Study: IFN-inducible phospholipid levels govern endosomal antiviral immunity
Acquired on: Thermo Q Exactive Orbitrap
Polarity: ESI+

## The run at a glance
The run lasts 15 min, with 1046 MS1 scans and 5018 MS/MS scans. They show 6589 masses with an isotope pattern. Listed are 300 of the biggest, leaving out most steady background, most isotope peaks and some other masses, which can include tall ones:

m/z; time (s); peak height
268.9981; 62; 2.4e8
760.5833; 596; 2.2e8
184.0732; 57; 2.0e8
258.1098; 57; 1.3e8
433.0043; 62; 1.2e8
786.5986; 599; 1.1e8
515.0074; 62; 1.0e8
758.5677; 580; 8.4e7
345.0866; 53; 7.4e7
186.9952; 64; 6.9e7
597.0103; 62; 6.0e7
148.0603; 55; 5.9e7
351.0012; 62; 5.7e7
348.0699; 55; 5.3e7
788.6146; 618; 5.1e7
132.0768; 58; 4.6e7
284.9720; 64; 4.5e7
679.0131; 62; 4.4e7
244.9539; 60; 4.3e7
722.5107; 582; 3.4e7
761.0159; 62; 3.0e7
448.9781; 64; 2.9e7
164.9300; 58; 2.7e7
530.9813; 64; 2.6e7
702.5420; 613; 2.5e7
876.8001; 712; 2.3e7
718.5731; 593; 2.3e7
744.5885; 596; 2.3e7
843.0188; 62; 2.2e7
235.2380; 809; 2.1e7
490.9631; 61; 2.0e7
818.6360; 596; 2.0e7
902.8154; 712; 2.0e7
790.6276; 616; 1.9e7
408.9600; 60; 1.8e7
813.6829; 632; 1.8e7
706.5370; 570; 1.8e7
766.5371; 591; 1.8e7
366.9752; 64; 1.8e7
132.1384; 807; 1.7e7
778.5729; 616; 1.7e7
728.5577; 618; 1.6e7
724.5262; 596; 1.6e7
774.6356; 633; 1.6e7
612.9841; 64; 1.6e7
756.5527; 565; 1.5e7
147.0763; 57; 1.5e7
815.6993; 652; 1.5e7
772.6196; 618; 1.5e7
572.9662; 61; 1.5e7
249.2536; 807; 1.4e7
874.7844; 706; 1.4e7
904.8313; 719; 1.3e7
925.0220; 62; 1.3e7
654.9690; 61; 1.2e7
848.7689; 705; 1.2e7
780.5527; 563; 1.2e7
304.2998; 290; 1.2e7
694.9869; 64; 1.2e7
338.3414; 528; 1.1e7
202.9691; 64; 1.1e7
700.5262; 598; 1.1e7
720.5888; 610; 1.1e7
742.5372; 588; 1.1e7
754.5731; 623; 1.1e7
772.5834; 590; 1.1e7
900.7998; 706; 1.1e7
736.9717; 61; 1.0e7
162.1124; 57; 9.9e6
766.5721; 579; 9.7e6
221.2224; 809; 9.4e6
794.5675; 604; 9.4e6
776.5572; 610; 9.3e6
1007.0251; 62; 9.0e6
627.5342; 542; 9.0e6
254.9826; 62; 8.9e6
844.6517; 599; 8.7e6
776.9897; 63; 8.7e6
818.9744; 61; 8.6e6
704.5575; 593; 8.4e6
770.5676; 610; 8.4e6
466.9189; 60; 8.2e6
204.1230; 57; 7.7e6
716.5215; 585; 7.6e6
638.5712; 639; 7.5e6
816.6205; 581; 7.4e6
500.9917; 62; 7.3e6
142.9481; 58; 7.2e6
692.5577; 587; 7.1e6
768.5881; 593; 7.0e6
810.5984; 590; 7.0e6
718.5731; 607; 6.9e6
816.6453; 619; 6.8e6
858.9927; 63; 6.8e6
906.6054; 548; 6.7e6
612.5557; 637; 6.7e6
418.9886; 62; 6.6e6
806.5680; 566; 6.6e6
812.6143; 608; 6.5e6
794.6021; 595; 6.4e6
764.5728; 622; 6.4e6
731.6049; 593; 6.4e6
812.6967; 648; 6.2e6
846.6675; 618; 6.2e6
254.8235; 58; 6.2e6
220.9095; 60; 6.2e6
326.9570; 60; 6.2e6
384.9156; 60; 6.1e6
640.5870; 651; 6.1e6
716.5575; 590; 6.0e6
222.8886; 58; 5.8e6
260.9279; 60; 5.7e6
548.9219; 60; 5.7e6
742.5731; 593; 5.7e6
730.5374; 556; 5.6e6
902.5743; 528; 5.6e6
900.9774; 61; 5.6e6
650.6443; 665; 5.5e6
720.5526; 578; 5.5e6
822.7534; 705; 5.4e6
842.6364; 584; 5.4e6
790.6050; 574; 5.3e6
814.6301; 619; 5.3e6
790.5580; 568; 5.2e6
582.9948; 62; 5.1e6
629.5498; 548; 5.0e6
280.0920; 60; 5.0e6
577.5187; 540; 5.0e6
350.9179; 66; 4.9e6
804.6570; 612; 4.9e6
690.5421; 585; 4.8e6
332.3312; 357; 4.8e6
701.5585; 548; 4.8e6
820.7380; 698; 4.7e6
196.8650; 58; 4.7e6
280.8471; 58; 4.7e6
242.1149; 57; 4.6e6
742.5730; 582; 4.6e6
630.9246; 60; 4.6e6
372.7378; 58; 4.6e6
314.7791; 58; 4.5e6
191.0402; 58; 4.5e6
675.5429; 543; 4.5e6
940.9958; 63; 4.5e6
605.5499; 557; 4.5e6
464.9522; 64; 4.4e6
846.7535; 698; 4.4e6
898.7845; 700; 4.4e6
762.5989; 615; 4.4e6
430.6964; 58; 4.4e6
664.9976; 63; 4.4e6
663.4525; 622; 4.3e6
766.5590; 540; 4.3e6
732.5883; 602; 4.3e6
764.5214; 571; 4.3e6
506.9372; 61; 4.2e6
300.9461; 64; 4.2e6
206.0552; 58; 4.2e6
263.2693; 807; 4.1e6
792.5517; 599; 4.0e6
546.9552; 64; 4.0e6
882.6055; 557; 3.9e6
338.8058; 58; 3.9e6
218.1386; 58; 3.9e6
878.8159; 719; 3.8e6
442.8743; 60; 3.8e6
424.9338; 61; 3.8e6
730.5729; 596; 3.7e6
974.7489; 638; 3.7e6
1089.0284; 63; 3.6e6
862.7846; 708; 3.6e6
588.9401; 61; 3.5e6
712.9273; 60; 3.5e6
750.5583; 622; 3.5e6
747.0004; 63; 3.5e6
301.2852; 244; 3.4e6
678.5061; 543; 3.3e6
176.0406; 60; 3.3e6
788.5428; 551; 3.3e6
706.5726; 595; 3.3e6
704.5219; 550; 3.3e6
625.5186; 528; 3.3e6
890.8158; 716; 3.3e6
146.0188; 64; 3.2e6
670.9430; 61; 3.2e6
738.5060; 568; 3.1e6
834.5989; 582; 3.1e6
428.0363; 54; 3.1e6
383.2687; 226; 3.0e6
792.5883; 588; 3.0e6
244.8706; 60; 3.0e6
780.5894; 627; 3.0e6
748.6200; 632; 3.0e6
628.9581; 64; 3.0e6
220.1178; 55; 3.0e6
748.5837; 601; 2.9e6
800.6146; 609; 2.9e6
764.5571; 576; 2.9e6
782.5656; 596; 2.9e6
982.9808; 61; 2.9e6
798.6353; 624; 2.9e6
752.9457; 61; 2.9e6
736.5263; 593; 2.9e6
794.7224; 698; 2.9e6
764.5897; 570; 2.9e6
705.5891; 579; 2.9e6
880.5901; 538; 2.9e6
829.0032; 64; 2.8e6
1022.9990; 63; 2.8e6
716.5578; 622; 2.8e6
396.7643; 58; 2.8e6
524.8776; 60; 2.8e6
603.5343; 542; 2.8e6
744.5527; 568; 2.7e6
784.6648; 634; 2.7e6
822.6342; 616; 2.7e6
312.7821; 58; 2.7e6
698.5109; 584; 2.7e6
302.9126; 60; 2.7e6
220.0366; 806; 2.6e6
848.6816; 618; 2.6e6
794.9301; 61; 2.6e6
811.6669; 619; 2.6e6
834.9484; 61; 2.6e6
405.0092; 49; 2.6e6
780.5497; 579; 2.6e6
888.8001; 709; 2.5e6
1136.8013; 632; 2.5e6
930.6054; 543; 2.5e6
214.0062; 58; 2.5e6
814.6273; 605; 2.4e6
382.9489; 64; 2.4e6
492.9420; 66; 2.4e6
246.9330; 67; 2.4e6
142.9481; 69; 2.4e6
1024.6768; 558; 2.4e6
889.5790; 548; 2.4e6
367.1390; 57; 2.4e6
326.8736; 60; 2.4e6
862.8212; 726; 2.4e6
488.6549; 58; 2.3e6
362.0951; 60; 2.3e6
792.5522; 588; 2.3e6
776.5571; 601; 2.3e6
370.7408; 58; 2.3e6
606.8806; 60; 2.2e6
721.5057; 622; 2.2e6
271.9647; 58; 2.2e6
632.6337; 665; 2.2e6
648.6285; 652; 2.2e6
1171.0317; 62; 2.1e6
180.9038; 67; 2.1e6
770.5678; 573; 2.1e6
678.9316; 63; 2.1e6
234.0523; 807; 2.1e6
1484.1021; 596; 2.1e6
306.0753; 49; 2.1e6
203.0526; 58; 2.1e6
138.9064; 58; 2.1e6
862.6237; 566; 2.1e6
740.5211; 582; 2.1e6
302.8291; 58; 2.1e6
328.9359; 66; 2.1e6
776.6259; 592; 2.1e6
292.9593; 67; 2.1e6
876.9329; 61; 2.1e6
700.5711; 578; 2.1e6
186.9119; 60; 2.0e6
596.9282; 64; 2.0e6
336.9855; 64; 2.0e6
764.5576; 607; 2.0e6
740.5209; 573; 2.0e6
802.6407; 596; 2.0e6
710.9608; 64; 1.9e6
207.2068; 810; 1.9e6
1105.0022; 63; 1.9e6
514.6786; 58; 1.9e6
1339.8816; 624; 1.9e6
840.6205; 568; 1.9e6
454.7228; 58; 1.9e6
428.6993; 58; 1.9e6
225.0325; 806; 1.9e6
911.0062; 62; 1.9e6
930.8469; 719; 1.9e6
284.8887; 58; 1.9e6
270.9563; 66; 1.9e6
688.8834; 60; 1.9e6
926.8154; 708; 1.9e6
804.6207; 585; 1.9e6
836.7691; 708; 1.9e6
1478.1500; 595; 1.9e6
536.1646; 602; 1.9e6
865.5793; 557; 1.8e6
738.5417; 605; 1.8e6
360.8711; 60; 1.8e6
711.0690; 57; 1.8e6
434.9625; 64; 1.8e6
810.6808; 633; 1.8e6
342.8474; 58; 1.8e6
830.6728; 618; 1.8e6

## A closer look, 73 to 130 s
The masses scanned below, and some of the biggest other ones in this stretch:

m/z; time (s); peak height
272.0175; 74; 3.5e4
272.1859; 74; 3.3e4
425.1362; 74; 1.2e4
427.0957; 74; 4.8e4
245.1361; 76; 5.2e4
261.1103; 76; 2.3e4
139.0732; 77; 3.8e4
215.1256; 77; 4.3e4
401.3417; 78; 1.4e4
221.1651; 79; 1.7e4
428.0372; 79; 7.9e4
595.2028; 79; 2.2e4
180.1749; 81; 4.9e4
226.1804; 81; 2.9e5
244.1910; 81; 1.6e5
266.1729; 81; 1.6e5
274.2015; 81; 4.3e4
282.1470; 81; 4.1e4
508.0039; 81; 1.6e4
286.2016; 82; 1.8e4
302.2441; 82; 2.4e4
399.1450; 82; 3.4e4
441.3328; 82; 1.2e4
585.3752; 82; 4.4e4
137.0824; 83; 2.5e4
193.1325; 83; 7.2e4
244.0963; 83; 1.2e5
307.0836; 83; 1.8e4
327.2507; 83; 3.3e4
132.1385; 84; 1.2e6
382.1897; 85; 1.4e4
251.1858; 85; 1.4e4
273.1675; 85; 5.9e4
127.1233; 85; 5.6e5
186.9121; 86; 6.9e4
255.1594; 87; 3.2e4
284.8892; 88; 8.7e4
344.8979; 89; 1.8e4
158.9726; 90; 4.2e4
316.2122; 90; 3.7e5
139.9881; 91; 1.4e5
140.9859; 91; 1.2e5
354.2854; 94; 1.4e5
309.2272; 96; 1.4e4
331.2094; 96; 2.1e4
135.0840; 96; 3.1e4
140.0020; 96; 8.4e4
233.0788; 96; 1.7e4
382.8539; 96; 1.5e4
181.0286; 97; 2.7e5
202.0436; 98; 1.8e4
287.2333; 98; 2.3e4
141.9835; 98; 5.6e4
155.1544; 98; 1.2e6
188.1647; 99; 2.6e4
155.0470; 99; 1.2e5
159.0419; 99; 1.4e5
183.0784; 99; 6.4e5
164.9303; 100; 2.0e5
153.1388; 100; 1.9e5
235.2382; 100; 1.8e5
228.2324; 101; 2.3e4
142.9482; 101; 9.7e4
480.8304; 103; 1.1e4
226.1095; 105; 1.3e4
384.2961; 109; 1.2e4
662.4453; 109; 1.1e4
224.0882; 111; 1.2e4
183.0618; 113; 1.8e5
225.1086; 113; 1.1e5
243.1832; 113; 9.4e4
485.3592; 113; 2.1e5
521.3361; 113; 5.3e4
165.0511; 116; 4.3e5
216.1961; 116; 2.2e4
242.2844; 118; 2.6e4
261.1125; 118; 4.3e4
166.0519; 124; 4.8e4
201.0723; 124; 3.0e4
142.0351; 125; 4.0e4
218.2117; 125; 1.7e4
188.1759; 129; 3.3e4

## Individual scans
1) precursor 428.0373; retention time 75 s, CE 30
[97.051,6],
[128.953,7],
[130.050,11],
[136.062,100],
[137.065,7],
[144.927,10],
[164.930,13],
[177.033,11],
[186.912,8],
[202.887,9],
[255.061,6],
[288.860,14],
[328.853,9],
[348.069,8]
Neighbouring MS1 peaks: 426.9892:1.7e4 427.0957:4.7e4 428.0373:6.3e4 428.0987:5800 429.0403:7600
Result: C10H16N5O10P2+; most likely C10H15N5O10P2 as [M+H]+. No structure assigned. Class: Purine nucleotides.
Ranked candidates for C10H15N5O10P2 [M+H]+: Adenosine 3',5'-diphosphate, Nc1ncnc2c1ncn2C1OC(COP(=O)(O)O)C(OP(=O)(O)O)C1O (19%); Adenosine 5'-diphosphate, Nc1ncnc2c1ncn2C1OC(COP(=O)(O)OP(=O)(O)O)C(O)C1O (11%); Nc1ncnc2c1ncn2C1OC(CO)C(OP(=O)(O)OP(=O)(O)O)C1O (10%); adenosine-2'-5'-diphosphate, Nc1ncnc2c1ncn2C1OC(COP(=O)(O)O)C(O)C1OP(=O)(O)O (7%); Nc1ncnc2c1ncn2C1OC(CO)C(O)C1OP(=O)(O)OP(=O)(O)O (4%); not listed (49%)

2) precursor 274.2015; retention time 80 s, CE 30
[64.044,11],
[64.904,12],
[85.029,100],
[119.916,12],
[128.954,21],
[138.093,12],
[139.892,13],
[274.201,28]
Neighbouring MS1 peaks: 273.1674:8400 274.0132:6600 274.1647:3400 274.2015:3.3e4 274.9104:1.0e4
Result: Ion formula probably C14H28NO4+.

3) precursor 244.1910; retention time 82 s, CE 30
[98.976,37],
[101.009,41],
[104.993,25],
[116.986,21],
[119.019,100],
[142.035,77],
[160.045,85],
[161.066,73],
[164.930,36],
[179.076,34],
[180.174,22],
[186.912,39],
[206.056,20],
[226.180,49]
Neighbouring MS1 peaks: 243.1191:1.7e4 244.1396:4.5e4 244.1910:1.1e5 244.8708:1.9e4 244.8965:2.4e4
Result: Ion formula probably C13H26NO3+. A better scan would help confirm this. Much of the strong signal is not assigned to this ion. The spectrum may be mixed.

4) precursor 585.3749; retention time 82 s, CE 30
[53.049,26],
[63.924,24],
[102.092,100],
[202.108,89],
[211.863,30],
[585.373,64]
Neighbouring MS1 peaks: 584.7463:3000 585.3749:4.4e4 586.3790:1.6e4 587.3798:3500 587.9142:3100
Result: Small ions: 102.092 C5H12NO+. Formula candidates: C30H53N2O9+ 0.27.

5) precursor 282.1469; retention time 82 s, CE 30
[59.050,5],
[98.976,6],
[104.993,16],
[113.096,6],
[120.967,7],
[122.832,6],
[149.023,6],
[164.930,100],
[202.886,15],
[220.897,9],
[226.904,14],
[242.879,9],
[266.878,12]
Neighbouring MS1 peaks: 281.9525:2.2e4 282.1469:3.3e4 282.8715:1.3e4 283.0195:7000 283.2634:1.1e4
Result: Appears at about the same time as scan 3, and the two masses fit one molecule, C13H25NO3, as [M+H]+ there and [M+K]+ here. The ion is then C13H25KNO3+.

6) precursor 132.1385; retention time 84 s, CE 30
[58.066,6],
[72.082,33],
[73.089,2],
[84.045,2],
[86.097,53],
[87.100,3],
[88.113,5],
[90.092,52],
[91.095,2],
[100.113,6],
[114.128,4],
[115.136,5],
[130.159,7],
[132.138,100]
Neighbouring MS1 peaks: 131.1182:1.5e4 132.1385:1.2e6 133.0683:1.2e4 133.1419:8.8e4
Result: Neutral losses: CH4O to 100.113, C3H6 to 90.092, C2H6O to 86.097. C7H18NO+; most likely C7H17NO as [M+H]+. No structure assigned. Class: Organonitrogen compounds.
Ranked candidates for C7H17NO [M+H]+: N-methyl-N-propylpropan-1-amine oxide, CCC[N+](C)([O-])CCC (in silico) (13%); not listed (87%)

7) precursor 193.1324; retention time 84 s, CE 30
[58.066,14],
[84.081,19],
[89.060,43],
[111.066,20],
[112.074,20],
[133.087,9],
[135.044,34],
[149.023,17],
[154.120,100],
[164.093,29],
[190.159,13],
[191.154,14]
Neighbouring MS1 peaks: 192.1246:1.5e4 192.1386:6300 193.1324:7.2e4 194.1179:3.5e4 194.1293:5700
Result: Small ions: 133.087 C6H13O3+, 84.081 C5H10N+.

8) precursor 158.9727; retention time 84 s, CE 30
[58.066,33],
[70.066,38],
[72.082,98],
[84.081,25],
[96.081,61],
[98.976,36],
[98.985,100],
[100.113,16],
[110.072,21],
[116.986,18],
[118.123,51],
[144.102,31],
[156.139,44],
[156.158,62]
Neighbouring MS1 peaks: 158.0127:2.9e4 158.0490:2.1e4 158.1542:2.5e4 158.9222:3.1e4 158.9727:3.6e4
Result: Unknown. The spectrum may be mixed.

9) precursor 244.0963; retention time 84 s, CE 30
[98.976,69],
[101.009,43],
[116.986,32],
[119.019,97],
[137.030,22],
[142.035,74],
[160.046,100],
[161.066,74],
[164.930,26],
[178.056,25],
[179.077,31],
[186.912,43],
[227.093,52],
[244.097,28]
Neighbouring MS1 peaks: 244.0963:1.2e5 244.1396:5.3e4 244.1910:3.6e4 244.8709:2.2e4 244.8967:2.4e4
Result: Unknown. The spectrum may be mixed.

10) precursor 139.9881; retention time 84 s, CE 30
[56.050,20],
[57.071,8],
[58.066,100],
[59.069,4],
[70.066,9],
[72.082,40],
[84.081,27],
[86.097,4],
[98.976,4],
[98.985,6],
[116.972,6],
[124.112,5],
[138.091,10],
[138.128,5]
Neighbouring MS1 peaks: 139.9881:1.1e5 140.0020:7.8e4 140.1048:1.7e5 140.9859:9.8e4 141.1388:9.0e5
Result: Not annotated. The spectrum may be mixed.

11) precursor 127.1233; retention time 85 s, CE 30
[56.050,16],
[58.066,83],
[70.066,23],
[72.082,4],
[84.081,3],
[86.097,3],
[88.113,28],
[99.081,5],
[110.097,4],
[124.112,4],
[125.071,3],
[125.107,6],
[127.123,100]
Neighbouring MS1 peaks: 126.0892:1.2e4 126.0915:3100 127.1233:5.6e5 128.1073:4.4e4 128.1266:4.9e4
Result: Assigned ions: 88.113 C5H14N+, 58.066 C3H8N+. C7H15N2+; most likely C7H14N2 as [M+H]+. No structure assigned.

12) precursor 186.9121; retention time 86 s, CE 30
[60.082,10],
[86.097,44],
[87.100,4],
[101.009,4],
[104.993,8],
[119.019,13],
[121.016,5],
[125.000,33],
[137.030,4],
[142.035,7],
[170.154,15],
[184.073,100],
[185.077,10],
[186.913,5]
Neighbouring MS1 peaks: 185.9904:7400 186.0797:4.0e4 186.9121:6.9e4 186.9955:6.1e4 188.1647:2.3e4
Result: No confident match or formula. The spectrum may be mixed.

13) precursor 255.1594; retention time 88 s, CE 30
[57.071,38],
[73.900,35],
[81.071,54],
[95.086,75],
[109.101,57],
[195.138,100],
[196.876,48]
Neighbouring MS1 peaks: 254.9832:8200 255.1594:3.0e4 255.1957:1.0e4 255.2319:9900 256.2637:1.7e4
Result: Neutral losses: C2H4O2 to 195.138, C6H10O4 to 109.101. Ion formula probably C14H23O4+. The spectrum may be mixed.

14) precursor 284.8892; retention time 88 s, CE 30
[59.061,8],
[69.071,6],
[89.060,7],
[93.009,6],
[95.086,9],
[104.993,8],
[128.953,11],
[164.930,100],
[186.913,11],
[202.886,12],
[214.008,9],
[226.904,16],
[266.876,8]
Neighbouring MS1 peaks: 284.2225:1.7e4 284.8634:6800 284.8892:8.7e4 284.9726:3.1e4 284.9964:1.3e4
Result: Reads as inorganic or metal-containing ion. The spectrum may be mixed.

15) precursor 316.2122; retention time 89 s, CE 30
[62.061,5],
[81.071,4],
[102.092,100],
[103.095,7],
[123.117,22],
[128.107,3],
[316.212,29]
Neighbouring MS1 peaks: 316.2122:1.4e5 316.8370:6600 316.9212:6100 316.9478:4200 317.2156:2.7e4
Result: Fragment formulas: 123.117 C9H15+, 102.092 C5H12NO+, 62.061 C2H8NO+. C16H30NO5+; most likely C16H29NO5 as [M+H]+. No structure assigned.
Ranked candidates for C16H29NO5 [M+H]+: COC(=O)CCC(=O)OCCN1C(C)(C)CC(O)CC1(C)C (11%); CC1(C)CC(OC(=O)CCCC(=O)O)CC(C)(C)N1CCO (in silico) (3%); COC(=O)CCC(=O)OC1CC(C)(C)N(CCO)C(C)(C)C1 (in silico) (3%); not listed (83%)

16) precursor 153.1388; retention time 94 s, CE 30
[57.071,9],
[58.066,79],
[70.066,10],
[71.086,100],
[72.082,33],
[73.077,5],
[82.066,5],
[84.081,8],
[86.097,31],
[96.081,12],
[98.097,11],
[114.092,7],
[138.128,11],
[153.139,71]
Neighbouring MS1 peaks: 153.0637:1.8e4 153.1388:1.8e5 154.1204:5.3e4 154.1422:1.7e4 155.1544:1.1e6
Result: Ion formula C9H17N2+; adduct and structure open.

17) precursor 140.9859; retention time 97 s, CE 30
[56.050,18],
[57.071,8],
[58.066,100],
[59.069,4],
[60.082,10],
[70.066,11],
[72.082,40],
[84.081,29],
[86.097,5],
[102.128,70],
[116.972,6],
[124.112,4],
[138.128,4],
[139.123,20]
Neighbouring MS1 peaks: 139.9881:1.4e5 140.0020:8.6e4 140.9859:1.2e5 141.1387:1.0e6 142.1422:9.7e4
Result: Unassigned. The spectrum may be mixed.

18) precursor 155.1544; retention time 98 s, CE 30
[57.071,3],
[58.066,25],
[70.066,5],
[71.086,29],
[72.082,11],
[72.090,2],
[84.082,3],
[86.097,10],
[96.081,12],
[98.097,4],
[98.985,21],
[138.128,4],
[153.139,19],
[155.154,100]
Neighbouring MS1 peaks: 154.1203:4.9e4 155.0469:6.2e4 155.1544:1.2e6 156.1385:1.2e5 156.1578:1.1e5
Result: Fragments: 96.081 C6H10N+, 86.097 C5H12N+, 72.082 C4H10N+, 71.086 C5H11+, 70.066 C4H8N+, 58.066 C3H8N+. Ion formula C9H19N2+; adduct and structure open.

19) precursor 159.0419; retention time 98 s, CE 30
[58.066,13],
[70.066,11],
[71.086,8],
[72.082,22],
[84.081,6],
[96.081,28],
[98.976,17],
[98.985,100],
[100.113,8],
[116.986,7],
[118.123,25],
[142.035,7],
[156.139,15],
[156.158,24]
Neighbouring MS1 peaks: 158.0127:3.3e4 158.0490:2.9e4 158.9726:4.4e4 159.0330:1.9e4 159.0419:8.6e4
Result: No confident match or formula. The spectrum may be mixed.

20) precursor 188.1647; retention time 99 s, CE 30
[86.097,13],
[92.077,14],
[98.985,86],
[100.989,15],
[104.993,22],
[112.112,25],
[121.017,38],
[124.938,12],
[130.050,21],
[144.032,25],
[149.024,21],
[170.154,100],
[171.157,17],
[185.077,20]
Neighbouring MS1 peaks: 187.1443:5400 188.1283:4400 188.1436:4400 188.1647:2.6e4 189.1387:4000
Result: Neutral losses: H2O to 170.154. Ion formula probably C10H22NO2+. Another ion of the same compound would help confirm this. Much of the strong signal is not assigned to this ion.

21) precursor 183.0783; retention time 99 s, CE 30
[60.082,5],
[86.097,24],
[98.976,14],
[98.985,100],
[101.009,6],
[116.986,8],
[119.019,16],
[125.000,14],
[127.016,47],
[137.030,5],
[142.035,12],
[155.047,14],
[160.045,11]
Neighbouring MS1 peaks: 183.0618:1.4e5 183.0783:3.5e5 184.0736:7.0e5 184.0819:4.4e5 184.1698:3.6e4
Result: Neutral losses: C2H4 to 155.047, C4H8 to 127.016.

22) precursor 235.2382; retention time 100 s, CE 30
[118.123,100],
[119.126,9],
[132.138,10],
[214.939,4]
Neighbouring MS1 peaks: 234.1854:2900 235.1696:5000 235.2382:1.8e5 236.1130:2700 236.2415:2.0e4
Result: Ion formula probably C12H31N2O2+. This spectrum alone may not be enough to confirm it.

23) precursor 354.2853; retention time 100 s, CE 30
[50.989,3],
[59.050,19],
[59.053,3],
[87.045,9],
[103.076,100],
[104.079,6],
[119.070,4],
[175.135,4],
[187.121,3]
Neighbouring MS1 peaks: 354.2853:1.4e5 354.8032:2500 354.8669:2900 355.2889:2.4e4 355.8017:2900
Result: C17H40NO6+; most likely C17H36O6 as [M+NH4]+. No structure assigned. Class: Organooxygen compounds.
Ranked candidates for C17H36O6 [M+NH4]+: CCCCOCCOCCOCOCCOCCOCCCC (41%); not listed (59%)

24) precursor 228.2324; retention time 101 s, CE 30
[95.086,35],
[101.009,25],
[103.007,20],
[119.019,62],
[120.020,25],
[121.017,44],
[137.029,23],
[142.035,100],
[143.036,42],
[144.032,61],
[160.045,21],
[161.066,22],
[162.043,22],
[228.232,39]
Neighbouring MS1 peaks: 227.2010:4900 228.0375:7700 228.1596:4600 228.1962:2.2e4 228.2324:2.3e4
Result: Ion formula probably C14H30NO+. This spectrum alone may not be enough to confirm it. Much of the strong signal is not assigned to this ion. The spectrum may be mixed.

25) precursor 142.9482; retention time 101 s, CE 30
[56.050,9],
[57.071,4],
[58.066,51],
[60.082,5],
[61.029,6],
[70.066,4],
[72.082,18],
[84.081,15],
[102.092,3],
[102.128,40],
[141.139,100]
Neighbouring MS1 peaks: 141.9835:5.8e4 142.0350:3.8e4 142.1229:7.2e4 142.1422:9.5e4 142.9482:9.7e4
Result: Not annotated.

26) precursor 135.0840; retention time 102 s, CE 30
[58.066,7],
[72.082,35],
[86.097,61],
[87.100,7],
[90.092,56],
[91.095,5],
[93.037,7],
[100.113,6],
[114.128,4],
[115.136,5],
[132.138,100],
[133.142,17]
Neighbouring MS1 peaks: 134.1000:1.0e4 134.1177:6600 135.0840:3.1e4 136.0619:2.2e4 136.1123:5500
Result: Small ions: 72.082 C4H10N+, 58.066 C3H8N+.

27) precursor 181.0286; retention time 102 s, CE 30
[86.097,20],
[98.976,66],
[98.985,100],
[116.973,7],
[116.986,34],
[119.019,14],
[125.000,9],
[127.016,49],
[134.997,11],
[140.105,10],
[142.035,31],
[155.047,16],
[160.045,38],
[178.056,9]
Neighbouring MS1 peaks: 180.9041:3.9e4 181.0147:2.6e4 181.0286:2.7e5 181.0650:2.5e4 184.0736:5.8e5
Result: Probably not a sample metabolite as such: calcium adduct ion, CaC6H9N2O2+.

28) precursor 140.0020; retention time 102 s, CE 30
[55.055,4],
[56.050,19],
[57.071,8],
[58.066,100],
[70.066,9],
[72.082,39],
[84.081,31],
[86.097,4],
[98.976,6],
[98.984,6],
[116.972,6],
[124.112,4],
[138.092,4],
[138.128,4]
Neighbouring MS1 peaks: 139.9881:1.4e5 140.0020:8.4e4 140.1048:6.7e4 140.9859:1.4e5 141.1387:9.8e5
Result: No confident match or formula. The spectrum may be mixed.

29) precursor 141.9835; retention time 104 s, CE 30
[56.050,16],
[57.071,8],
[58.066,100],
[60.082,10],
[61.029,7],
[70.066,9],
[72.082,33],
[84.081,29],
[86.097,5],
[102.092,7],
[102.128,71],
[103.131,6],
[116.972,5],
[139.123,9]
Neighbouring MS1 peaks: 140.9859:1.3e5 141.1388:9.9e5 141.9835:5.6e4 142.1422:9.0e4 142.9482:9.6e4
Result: Not annotated. The spectrum may be mixed.

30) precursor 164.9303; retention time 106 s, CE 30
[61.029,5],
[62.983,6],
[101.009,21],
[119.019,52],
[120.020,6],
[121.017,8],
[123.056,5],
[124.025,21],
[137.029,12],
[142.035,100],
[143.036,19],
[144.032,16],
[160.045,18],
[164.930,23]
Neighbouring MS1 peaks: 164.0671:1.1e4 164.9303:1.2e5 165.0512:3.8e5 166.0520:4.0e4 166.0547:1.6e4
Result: Unknown. The spectrum may be mixed.

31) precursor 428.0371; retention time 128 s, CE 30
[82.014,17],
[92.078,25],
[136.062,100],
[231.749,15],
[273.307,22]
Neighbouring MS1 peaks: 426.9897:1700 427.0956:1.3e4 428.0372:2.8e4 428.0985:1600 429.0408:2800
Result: [M+H]+ of C10H15N5O10P2; a weak lead is Adenosine 3',5'-diphosphate, Nc1ncnc2c1ncn2C1OC(COP(=O)(O)O)C(OP(=O)(O)O)C1O or something close to it. Class: Purine nucleotides.

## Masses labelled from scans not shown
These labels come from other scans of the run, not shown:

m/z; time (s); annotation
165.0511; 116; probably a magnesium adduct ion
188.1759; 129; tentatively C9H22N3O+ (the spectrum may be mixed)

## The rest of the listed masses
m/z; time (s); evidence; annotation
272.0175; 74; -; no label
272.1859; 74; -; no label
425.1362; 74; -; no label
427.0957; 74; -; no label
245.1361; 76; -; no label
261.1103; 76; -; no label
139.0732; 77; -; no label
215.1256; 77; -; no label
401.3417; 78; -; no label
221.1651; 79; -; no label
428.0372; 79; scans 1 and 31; tentatively Adenosine 3',5'-diphosphate or an isomer, C10H15N5O10P2 [M+H]+
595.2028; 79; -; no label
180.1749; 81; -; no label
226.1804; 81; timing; probably [M+H-H2O]+ of the molecule that gives 244.1910 (tentatively C13H25NO3)
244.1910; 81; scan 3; tentatively C13H26NO3+ (the spectrum may be mixed), which with 266.1729, 282.1470 and 226.1804 fits [M+H]+ of C13H25NO3
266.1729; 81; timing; probably [M+Na]+ of the molecule that gives 244.1910 (tentatively C13H25NO3)
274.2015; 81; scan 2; tentatively C14H28NO4+
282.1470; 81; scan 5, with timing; probably [M+K]+ of the molecule that gives 244.1910 (tentatively C13H25NO3)
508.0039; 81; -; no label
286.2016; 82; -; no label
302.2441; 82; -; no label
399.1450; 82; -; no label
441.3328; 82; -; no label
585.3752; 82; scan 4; no label
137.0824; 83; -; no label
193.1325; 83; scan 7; no label
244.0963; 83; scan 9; no label
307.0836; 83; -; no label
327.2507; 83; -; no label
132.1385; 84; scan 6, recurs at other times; probably C7H17NO [M+H]+ (perhaps background, or a peak's tail)
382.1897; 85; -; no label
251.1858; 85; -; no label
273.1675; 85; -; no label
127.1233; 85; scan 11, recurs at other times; probably C7H14N2 [M+H]+ (perhaps background, or a peak's tail)
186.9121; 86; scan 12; no label
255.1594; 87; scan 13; tentatively C14H23O4+ (the spectrum may be mixed)
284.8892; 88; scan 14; probably an inorganic or metal-containing ion
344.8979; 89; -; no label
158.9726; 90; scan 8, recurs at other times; no label (perhaps background, or a peak's tail)
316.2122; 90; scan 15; probably C16H29NO5 [M+H]+
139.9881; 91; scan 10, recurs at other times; no label (perhaps background, or a peak's tail)
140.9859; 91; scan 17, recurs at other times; no label (perhaps background, or a peak's tail)
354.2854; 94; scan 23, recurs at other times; probably C17H36O6 [M+NH4]+ (perhaps background, or a peak's tail)
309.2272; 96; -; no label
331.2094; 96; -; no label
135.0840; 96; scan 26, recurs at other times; no label (perhaps background, or a peak's tail)
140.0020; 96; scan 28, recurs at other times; no label (perhaps background, or a peak's tail)
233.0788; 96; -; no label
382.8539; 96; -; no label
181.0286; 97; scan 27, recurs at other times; probably a calcium adduct ion (perhaps background, or a peak's tail)
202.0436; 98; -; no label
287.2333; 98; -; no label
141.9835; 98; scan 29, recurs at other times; no label (perhaps background, or a peak's tail)
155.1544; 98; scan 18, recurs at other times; C9H19N2+ (perhaps background, or a peak's tail)
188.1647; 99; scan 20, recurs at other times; tentatively C10H22NO2+ (the spectrum may be mixed) (perhaps background, or a peak's tail)
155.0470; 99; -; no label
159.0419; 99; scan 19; no label
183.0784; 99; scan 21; no label
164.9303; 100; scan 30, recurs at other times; no label (perhaps background, or a peak's tail)
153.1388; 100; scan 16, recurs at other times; C9H17N2+ (perhaps background, or a peak's tail)
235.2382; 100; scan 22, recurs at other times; tentatively C12H31N2O2+ (perhaps background, or a peak's tail)
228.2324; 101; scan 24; tentatively C14H30NO+ (the spectrum may be mixed)
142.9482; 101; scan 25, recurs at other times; no label (perhaps background, or a peak's tail)
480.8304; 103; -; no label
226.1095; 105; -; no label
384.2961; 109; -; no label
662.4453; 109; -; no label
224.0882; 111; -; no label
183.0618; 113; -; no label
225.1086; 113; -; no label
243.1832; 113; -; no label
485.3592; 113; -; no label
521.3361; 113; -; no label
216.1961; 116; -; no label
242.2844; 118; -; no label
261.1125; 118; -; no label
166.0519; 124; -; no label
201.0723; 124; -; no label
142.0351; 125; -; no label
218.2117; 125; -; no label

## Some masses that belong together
- At 81 s, 4 masses probably come from one molecule, C13H25NO3: 244.1910 [M+H]+, 266.1729 [M+Na]+, 282.1470 [M+K]+ and 226.1804 [M+H-H2O]+.